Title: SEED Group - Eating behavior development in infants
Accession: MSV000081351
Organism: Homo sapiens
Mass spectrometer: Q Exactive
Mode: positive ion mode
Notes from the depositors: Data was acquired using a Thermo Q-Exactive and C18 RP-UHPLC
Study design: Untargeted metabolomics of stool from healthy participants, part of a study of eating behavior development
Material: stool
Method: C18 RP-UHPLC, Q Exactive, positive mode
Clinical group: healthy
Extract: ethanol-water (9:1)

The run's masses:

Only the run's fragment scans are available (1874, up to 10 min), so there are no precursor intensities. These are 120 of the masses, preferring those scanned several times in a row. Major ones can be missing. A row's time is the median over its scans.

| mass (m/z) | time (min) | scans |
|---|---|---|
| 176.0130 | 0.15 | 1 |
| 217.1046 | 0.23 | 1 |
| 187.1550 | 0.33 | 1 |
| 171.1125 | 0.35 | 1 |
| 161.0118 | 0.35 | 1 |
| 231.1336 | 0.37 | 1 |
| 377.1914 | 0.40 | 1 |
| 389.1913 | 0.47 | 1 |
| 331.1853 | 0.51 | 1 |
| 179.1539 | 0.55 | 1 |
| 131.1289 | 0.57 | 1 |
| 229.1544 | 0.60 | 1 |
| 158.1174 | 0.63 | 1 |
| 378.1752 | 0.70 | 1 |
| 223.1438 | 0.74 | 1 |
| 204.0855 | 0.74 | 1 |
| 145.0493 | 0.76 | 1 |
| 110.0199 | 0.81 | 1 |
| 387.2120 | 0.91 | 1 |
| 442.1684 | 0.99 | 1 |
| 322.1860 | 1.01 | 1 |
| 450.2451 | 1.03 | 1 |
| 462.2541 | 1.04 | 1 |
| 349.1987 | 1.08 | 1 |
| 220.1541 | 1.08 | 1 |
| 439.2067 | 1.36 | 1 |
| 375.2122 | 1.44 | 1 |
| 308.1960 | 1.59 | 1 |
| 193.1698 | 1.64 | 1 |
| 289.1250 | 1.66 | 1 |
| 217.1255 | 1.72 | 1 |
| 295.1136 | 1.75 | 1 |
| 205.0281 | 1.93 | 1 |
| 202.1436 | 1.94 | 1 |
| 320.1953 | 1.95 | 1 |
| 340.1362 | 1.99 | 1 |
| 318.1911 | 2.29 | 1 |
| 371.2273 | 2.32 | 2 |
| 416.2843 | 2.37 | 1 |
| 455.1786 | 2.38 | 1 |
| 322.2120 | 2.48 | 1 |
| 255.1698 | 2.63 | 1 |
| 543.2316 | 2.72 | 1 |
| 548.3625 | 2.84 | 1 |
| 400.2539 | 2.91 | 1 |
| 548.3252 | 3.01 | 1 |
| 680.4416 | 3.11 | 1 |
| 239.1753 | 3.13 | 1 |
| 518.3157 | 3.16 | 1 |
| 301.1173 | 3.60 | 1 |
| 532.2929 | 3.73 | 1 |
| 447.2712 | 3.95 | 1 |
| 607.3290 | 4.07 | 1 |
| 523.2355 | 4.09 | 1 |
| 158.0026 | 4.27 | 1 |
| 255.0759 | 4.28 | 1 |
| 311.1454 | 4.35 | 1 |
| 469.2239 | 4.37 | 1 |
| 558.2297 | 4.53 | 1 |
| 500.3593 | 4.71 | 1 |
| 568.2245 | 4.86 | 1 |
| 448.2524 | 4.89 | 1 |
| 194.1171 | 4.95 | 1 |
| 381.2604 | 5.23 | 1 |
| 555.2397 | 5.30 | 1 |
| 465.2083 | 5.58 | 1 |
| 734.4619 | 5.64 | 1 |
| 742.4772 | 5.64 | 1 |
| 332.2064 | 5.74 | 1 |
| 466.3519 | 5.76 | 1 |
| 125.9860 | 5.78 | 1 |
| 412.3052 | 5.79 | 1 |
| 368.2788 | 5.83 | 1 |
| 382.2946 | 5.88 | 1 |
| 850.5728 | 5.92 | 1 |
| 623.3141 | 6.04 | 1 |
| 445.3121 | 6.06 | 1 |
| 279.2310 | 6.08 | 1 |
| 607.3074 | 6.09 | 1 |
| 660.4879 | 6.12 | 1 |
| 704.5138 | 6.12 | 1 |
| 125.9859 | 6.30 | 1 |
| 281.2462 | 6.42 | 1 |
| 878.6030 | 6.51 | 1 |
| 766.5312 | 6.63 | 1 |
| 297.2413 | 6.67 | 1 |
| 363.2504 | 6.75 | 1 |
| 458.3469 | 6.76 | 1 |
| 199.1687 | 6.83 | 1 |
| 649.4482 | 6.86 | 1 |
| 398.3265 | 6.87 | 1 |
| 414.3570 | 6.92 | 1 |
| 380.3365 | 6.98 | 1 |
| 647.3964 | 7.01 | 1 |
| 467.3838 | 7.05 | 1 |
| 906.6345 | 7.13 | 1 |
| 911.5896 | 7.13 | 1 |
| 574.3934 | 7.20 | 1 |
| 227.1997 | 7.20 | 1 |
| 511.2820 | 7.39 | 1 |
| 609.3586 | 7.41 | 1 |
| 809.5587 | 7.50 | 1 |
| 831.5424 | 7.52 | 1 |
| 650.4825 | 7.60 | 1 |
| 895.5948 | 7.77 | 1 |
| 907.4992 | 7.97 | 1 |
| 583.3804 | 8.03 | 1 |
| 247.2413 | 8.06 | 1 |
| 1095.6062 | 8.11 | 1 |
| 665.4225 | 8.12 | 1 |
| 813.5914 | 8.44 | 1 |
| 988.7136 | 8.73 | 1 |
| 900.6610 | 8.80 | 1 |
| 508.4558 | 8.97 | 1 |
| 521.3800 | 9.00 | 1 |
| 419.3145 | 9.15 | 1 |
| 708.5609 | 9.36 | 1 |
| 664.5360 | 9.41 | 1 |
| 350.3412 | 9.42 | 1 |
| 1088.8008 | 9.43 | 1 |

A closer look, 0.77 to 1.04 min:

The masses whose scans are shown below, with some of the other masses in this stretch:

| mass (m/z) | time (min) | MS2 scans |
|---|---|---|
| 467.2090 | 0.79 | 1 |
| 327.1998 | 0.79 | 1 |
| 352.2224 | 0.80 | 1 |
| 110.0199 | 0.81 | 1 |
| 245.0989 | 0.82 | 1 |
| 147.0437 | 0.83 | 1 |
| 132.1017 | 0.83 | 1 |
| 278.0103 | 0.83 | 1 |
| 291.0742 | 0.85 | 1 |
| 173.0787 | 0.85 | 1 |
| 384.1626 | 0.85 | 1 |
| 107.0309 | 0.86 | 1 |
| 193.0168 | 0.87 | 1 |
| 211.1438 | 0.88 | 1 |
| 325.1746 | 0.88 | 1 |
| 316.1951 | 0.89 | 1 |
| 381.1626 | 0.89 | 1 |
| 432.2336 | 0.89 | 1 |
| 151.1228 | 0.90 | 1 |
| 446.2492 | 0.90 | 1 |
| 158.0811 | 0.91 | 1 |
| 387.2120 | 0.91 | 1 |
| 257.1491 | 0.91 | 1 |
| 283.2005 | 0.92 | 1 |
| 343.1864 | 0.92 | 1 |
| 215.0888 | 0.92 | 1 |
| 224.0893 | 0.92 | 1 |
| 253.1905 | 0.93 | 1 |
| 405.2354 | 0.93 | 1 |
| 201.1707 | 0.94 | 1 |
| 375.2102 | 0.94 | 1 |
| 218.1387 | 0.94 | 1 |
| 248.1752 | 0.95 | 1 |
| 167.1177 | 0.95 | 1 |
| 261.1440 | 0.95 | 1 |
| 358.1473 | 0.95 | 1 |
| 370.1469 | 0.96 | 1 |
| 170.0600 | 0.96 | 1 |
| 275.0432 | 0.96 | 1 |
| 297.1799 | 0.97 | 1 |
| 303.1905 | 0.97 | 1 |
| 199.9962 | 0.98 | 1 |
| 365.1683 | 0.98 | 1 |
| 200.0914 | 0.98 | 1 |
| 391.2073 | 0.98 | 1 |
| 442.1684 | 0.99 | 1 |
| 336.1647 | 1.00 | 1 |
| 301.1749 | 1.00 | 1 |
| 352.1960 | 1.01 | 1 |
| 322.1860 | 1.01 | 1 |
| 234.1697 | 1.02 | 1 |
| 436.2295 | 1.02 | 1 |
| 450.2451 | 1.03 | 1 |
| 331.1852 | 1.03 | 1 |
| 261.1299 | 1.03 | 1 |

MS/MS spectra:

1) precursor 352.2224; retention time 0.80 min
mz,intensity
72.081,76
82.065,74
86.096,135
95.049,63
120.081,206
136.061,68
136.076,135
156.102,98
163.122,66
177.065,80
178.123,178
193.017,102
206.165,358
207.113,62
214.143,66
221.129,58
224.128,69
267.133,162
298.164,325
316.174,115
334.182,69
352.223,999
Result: Tentative composition C18H30N3O4+. The call may need more than this one scan. Estimated probability 0.57.
Structure candidates for C18H29N3O4 [M+H]+, most likely first:
  CC(=O)NCCCCNCCCNC(=O)CCc1ccc(O)c(O)c1 (in silico), p=0.08
  CC(=O)NCCCNCCCCNC(=O)CCc1ccc(O)c(O)c1 (in silico), p=0.03
  something else, p=0.89
Fragment ions:
  72.081 C4H10N+
  82.065 C5H8N+
  86.096 C5H12N+
  95.049 C6H7O+
  120.081 C8H10N+
  136.061 C4H10NO4+
  136.076 C8H10NO+
  156.102 C8H14NO2+ (loss of C10H16N2O2)
  163.122 C10H15N2+ (loss of C8H15NO4)
  177.065 C9H9N2O2+ (loss of C9H21NO2)
  178.123 C11H16NO+ (loss of C7H14N2O3)
  206.165 C12H20N3+ (loss of C6H10O4)
  207.113 C11H15N2O2+ (loss of C7H15NO2)
  214.143 C11H20NO3+ (loss of C7H10N2O)
  221.129 C12H17N2O2+ (loss of C6H13NO2)
  224.128 C12H18NO3+ (loss of C6H12N2O)
  267.133 C13H19N2O4+ (loss of C5H11N)
  352.223 C18H30N3O4+ (precursor)

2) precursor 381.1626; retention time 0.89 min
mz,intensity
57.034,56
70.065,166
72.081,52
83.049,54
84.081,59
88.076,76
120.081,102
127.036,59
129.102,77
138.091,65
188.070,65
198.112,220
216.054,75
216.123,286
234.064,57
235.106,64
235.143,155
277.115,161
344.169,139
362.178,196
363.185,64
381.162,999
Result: Losses from the precursor: C6H10O4 to 235.106. Fragments with one fitting formula: 120.081 C8H10N+, 88.076 C4H10NO+, 84.081 C5H10N+, 72.081 C4H10N+, 70.065 C4H8N+, 57.034 C3H5O+.

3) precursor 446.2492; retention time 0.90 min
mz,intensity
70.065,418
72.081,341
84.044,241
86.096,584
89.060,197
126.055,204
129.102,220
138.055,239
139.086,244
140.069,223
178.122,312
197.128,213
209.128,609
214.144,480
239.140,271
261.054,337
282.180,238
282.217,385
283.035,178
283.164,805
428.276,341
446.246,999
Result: Fragments with one fitting formula: 138.055 C7H8NO2+, 89.060 C4H9O2+, 86.096 C5H12N+, 84.044 C4H6NO+, 72.081 C4H10N+, 70.065 C4H8N+.

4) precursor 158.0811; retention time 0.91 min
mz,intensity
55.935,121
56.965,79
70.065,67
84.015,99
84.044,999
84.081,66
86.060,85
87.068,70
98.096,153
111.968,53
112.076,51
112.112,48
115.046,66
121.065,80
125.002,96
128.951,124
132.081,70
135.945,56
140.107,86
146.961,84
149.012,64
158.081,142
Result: C7H12NO3+; most likely C7H11NO3 as [M+H]+. No structure assigned. Estimated probability 0.80.
Fragment ions:
  70.065 C4H8N+ (loss of C3H4O3)
  84.044 C4H6NO+ (loss of C3H6O2)
  84.081 C5H10N+ (loss of C2H2O3)
  86.060 C4H8NO+ (loss of C3H4O2)
  112.076 C6H10NO+ (loss of CH2O2)
  158.081 C7H12NO3+ (precursor)

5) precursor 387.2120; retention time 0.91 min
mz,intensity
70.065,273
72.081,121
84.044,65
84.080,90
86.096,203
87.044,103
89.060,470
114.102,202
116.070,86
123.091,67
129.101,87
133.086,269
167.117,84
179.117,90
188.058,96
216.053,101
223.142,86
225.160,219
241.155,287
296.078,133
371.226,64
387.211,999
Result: Ranked ion formulas (unconfirmed): C18H31N2O7+, score 0.25. Losses from the precursor: C6H10O4 to 241.155, C6H10O5 to 225.160. Fragments with one fitting formula: 123.091 C7H11N2+, 116.070 C5H10NO2+, 89.060 C4H9O2+, 87.044 C4H7O2+, 86.096 C5H12N+, 84.080 C5H10N+, 84.044 C4H6NO+, 72.081 C4H10N+, 70.065 C4H8N+.

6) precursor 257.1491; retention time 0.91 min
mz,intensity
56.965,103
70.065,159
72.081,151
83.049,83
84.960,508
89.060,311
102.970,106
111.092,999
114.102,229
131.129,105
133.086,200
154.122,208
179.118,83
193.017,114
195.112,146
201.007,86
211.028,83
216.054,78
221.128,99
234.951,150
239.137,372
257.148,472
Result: Tentative composition C12H21N2O4+. Estimated probability 0.59.
Fragment ions:
  70.065 C4H8N+ (loss of C8H13NO4)
  72.081 C4H10N+ (loss of C8H11NO4)
  83.049 C5H7O+ (loss of C7H14N2O3)
  89.060 C4H9O2+ (loss of C8H12N2O2)
  111.092 C6H11N2+ (loss of C6H10O4)
  154.122 C9H16NO+ (loss of C3H5NO3)
  179.118 C10H15N2O+ (loss of C2H6O3)
  195.112 C10H15N2O2+ (loss of C2H6O2)
  221.128 C12H17N2O2+ (loss of 2 H2O)
  239.137 C12H19N2O3+ (loss of H2O)
  257.148 C12H21N2O4+ (precursor)

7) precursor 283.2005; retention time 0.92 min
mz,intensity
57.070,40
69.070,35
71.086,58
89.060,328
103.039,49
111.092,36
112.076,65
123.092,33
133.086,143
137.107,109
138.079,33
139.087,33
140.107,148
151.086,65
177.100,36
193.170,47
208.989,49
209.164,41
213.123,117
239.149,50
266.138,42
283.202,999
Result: Tentative composition C15H27N2O3+. The call may need more than this one scan. Estimated probability 0.55.
Fragment ions:
  57.070 C4H9+
  69.070 C5H9+
  71.086 C5H11+
  103.039 C4H7O3+ (loss of C11H20N2)
  111.092 C6H11N2+ (loss of C9H16O3)
  112.076 C6H10NO+ (loss of C9H17NO2)
  123.092 C7H11N2+ (loss of C8H16O3)
  137.107 C8H13N2+ (loss of C7H14O3)
  138.079 C7H10N2O+•
  139.087 C7H11N2O+ (loss of C8H16O2)
  140.107 C8H14NO+ (loss of C7H13NO2)
  151.086 C8H11N2O+ (loss of C7H16O2)
  193.170 C12H21N2+ (loss of C3H6O3)
  209.164 C12H21N2O+ (loss of C3H6O2)
  213.123 C10H17N2O3+ (loss of C5H10)
  283.202 C15H27N2O3+ (precursor)

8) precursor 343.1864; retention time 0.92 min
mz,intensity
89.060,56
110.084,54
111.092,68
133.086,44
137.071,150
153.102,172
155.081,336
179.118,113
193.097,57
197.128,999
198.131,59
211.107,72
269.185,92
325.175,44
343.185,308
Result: Ranked ion formulas (unconfirmed): C16H27N2O6+, score 0.52; C17H23N6O2+, score 0.10. The first would be C16H26N2O6 as [M+H]+. Under C16H27N2O6+: assigned product ions: 325.175 C16H25N2O5+, 269.185 C14H25N2O3+, 211.107 C10H15N2O3+, 197.128 C10H17N2O2+, 193.097 C10H13N2O2+, 179.118 C10H15N2O+, 155.081 C7H11N2O2+, 153.102 C8H13N2O+, 137.071 C7H9N2O+, 111.092 C6H11N2+, 89.060 C4H9O2+. Losses from the precursor: C6H10O4 to 197.128.

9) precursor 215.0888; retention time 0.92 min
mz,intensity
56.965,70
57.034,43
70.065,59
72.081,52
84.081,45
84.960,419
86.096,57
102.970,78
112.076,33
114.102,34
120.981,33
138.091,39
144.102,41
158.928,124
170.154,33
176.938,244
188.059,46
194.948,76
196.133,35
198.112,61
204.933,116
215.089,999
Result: Likely inorganic or metal-containing ion. Estimated probability 0.80.

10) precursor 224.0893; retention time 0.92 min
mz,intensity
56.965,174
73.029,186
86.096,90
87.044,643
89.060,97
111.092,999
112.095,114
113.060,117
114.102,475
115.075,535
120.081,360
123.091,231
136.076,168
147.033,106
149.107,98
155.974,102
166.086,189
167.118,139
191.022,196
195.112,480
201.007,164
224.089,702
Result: Fragments with one fitting formula: 89.060 C4H9O2+, 87.044 C4H7O2+, 86.096 C5H12N+, 73.029 C3H5O2+.

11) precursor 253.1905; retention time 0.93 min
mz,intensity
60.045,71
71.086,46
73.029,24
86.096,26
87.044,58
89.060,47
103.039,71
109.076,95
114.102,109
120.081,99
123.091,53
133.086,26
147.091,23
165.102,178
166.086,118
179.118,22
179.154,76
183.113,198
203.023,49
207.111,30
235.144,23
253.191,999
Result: Fragments with one fitting formula: 123.091 C7H11N2+, 120.081 C8H10N+, 109.076 C6H9N2+, 89.060 C4H9O2+, 87.044 C4H7O2+, 86.096 C5H12N+, 73.029 C3H5O2+, 71.086 C5H11+, 60.045 C2H6NO+.

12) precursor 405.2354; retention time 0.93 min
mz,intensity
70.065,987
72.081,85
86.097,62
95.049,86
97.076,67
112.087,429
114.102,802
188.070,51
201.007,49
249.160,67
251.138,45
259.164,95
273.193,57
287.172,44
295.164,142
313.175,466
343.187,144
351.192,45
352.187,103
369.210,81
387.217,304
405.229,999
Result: Fragments with one fitting formula: 97.076 C5H9N2+, 86.097 C5H12N+, 72.081 C4H10N+, 70.065 C4H8N+.

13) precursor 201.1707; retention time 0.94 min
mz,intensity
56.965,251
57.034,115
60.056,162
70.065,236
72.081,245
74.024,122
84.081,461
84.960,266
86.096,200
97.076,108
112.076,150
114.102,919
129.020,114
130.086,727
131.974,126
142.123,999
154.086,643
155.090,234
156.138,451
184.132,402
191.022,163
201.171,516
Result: C9H21N4O+; most likely C9H20N4O as [M+H]+. No structure assigned.

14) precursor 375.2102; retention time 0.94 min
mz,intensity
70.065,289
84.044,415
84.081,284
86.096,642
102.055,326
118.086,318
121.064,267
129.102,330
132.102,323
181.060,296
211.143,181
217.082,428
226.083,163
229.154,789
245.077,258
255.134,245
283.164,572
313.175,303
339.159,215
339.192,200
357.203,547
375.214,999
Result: Ranked ion formulas (unconfirmed): C17H31N2O7+, score 0.53. The first would be C17H30N2O7 as [M+H]+. Under C17H31N2O7+: peaks explained: 357.203 C17H29N2O6+, 339.192 C17H27N2O5+, 313.175 C15H25N2O5+, 283.164 C14H23N2O4+, 255.134 C12H19N2O4+, 245.077 C9H13N2O6+, 229.154 C11H21N2O3+, 217.082 C8H13N2O5+, 211.143 C11H19N2O2+, 181.060 C8H9N2O3+, 132.102 C6H14NO2+, 129.102 C6H13N2O+, 121.064 C8H9O+, 118.086 C5H12NO2+, 102.055 C4H8NO2+, 86.096 C5H12N+, 84.081 C5H10N+, 84.044 C4H6NO+, 70.065 C4H8N+. Losses from the precursor: C6H10O4 to 229.154.

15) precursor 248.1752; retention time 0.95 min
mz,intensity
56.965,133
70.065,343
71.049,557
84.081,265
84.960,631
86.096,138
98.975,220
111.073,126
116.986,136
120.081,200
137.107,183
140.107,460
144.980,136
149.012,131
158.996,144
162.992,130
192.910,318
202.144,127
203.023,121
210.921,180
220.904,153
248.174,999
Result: Fragments with one fitting formula: 137.107 C8H13N2+, 120.081 C8H10N+, 86.096 C5H12N+, 84.081 C5H10N+, 71.049 C4H7O+, 70.065 C4H8N+.

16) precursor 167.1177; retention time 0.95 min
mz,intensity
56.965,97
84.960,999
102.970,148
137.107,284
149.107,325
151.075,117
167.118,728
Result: Tentative composition C9H15N2O+. May be an in-source fragment.

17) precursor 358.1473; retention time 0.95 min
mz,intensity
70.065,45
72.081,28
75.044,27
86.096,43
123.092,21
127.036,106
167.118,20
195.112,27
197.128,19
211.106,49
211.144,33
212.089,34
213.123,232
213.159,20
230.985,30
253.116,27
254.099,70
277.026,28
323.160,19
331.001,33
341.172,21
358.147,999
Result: C14H25NNaO8+; most likely C14H25NO8 as [M+Na]+. No structure assigned. This ion alone may not settle the call. Estimated probability 0.84.
Fragment ions:
  70.065 C4H8N+
  72.081 C4H10N+
  75.044 C3H7O2+
  86.096 C5H12N+
  127.036 C4H8NaO3+
  212.089 C8H15NNaO4+ (loss of C6H10O4)
  254.099 C10H17NNaO5+ (loss of C4H8O3)
  358.147 C14H25NNaO8+ (precursor)

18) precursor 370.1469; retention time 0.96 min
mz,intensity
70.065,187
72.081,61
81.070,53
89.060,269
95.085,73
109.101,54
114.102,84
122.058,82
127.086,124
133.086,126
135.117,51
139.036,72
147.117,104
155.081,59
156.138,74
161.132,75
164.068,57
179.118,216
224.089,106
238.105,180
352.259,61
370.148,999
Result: Tentative composition C15H25NNaO8+. This ion alone may not settle the call. Estimated probability 0.70.
Fragment ions:
  70.065 C4H8N+
  72.081 C4H10N+
  81.070 C6H9+
  89.060 C4H9O2+
  95.085 C7H11+
  109.101 C8H13+
  122.058 C5H9NNaO+
  135.117 C10H15+
  139.036 C5H8NaO3+
  147.117 C11H15+
  156.138 C9H18NO+
  161.132 C12H17+
  164.068 C7H11NNaO2+
  224.089 C9H15NNaO4+ (loss of C6H10O4)
  238.105 C10H17NNaO4+ (loss of C5H8O4)
  370.148 C15H25NNaO8+ (precursor)

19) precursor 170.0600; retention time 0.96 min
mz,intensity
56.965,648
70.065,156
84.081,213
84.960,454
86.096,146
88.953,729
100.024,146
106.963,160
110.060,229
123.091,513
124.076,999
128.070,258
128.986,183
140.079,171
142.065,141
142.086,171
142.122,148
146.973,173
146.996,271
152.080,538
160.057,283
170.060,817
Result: Tentative composition C11H8NO+. A better scan would help confirm this. Some main peaks are unassigned, so the spectrum may be mixed.

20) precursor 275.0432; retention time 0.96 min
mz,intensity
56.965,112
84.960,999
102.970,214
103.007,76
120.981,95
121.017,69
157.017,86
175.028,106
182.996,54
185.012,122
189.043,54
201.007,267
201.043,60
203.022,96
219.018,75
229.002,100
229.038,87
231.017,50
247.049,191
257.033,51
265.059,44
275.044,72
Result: Probably not a sample metabolite as such: calcium adduct ion, CaC9H15O7+. Estimated probability 0.76.

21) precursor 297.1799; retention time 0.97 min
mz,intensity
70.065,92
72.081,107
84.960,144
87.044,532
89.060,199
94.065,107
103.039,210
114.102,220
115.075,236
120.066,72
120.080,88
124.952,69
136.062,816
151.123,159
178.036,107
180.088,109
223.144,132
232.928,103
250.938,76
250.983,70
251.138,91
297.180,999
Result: Tentative composition C15H25N2O4+. The call may need more than this one scan. Estimated probability 0.74.
Fragment ions:
  70.065 C4H8N+
  72.081 C4H10N+
  87.044 C4H7O2+
  94.065 C6H8N+
  103.039 C4H7O3+ (loss of C11H18N2O)
  115.075 C6H11O2+ (loss of C9H14N2O2)
  120.066 C4H10NO3+ (loss of C11H15NO)
  120.080 C8H10N+ (loss of C7H15NO4)
  151.123 C9H15N2+ (loss of C6H10O4)
  223.144 C12H19N2O2+ (loss of C3H6O2)
  251.138 C13H19N2O3+ (loss of C2H6O)
  297.180 C15H25N2O4+ (precursor)

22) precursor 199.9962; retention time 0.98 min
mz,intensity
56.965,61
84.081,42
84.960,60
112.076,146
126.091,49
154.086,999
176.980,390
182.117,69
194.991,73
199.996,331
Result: Probably not a sample metabolite as such: iron adduct ion, FeC2H9N4O2Na+. A better scan would help confirm this. Estimated probability 0.92.

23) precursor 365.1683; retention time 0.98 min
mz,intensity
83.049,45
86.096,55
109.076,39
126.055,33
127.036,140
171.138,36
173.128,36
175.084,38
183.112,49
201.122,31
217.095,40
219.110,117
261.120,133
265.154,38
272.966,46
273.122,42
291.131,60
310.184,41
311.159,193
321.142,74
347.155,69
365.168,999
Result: Ranked ion formulas (unconfirmed): C16H26N2NaO6+, score 0.09. Losses from the precursor: C6H10O4 to 219.110. Fragments with one fitting formula: 109.076 C6H9N2+, 86.096 C5H12N+.

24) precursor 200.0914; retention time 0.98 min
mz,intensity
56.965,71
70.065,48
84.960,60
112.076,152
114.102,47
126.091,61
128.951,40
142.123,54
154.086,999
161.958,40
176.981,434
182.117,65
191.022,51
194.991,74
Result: Composition C9H14NO4+; not identified further. A better scan would help confirm this. Estimated probability 0.96.
Structure candidates for C9H13NO4 [M+H]+, most likely first:
  Anticapsin, NC(CC1CCC(=O)C2OC12)C(=O)O, p=0.13
  something else, p=0.87
Fragment ions:
  70.065 C4H8N+ (loss of C5H6O4)
  112.076 C6H10NO+ (loss of C3H4O3)
  126.091 C7H12NO+ (loss of C2H2O3)
  154.086 C8H12NO2+ (loss of CH2O2)

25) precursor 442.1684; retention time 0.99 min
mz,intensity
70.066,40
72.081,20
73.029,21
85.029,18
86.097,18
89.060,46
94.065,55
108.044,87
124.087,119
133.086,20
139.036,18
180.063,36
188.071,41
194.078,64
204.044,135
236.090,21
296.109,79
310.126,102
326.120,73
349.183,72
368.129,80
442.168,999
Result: Losses from the precursor: C5H8O4 to 310.126. Fragments with one fitting formula: 94.065 C6H8N+, 89.060 C4H9O2+, 86.097 C5H12N+, 85.029 C4H5O2+, 73.029 C3H5O2+, 72.081 C4H10N+, 70.066 C4H8N+.

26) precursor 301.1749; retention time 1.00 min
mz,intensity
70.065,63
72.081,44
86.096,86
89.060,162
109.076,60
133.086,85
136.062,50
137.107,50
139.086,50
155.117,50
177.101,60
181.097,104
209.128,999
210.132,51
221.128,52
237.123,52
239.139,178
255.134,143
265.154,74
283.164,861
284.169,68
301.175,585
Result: C14H25N2O5+; most likely C14H24N2O5 as [M+H]+. No structure assigned. Estimated probability 0.71.
Fragment ions:
  70.065 C4H8N+
  72.081 C4H10N+
  86.096 C5H12N+
  89.060 C4H9O2+
  109.076 C6H9N2+ (loss of C8H16O5)
  137.107 C8H13N2+ (loss of C6H12O5)
  139.086 C7H11N2O+ (loss of C7H14O4)
  155.117 C8H15N2O+ (loss of C6H10O4)
  181.097 C9H13N2O2+ (loss of C5H12O3)
  209.128 C11H17N2O2+ (loss of C3H8O3)
  221.128 C12H17N2O2+
  237.123 C12H17N2O3+
  239.139 C12H19N2O3+ (loss of C2H6O2)
  255.134 C12H19N2O4+ (loss of C2H6O)
  265.154 C14H21N2O3+ (loss of 2 H2O)
  283.164 C14H23N2O4+ (loss of H2O)
  301.175 C14H25N2O5+ (precursor)

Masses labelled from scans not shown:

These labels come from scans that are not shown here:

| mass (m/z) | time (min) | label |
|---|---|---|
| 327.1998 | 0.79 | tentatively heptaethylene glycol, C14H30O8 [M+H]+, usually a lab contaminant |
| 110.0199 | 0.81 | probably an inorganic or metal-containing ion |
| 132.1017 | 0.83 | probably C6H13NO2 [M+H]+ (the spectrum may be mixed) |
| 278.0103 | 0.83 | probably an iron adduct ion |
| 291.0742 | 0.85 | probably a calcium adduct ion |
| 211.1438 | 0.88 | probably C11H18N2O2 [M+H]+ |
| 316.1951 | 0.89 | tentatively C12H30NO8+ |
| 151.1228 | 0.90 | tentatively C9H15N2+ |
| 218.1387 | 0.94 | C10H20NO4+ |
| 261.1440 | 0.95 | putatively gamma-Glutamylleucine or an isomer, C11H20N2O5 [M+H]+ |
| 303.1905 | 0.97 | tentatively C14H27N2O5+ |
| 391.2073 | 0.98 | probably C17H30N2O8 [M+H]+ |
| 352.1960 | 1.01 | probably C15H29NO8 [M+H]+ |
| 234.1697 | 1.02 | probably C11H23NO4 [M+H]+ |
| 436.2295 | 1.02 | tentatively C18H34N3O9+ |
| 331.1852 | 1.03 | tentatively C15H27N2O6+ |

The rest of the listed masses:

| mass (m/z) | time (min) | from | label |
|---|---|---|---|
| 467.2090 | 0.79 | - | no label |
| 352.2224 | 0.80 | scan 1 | tentatively C18H30N3O4+ |
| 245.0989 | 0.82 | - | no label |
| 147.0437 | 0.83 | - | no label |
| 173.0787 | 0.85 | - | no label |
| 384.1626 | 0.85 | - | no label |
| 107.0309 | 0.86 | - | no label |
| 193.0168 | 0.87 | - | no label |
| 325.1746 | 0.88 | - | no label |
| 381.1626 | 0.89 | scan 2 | no label |
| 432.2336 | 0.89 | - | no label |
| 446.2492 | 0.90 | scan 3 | no label |
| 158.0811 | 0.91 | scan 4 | probably C7H11NO3 [M+H]+ |
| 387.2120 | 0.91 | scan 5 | no label |
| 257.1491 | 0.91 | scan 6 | tentatively C12H21N2O4+ |
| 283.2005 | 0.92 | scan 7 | tentatively C15H27N2O3+ |
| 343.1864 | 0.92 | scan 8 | no label |
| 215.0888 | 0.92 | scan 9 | probably an inorganic or metal-containing ion |
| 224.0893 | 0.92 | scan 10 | no label |
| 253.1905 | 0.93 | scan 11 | no label |
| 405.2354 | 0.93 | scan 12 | no label |
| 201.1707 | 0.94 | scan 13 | probably C9H20N4O [M+H]+ |
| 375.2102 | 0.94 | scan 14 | no label |
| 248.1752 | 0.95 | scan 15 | no label |
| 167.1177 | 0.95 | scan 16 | tentatively C9H15N2O+ |
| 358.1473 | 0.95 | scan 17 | probably C14H25NO8 [M+Na]+ |
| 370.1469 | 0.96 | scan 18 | tentatively C15H25NNaO8+ |
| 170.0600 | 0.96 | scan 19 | tentatively C11H8NO+ (the spectrum may be mixed) |
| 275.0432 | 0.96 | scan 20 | probably a calcium adduct ion |
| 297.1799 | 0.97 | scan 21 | tentatively C15H25N2O4+ |
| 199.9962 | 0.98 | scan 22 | probably an iron adduct ion |
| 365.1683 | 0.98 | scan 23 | no label |
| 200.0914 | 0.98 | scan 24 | probably C9H14NO4+ |
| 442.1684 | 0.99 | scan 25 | no label |
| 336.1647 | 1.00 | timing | probably [M+H]+ of the molecule that gives 358.1473 (C14H25NO8) |
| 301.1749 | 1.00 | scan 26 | probably C14H24N2O5 [M+H]+ |
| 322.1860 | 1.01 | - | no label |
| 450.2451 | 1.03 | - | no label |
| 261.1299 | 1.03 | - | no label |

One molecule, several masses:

- At 0.95 min, 2 masses probably come from one molecule, C14H25NO8: 358.1473 [M+Na]+ and 336.1647 [M+H]+.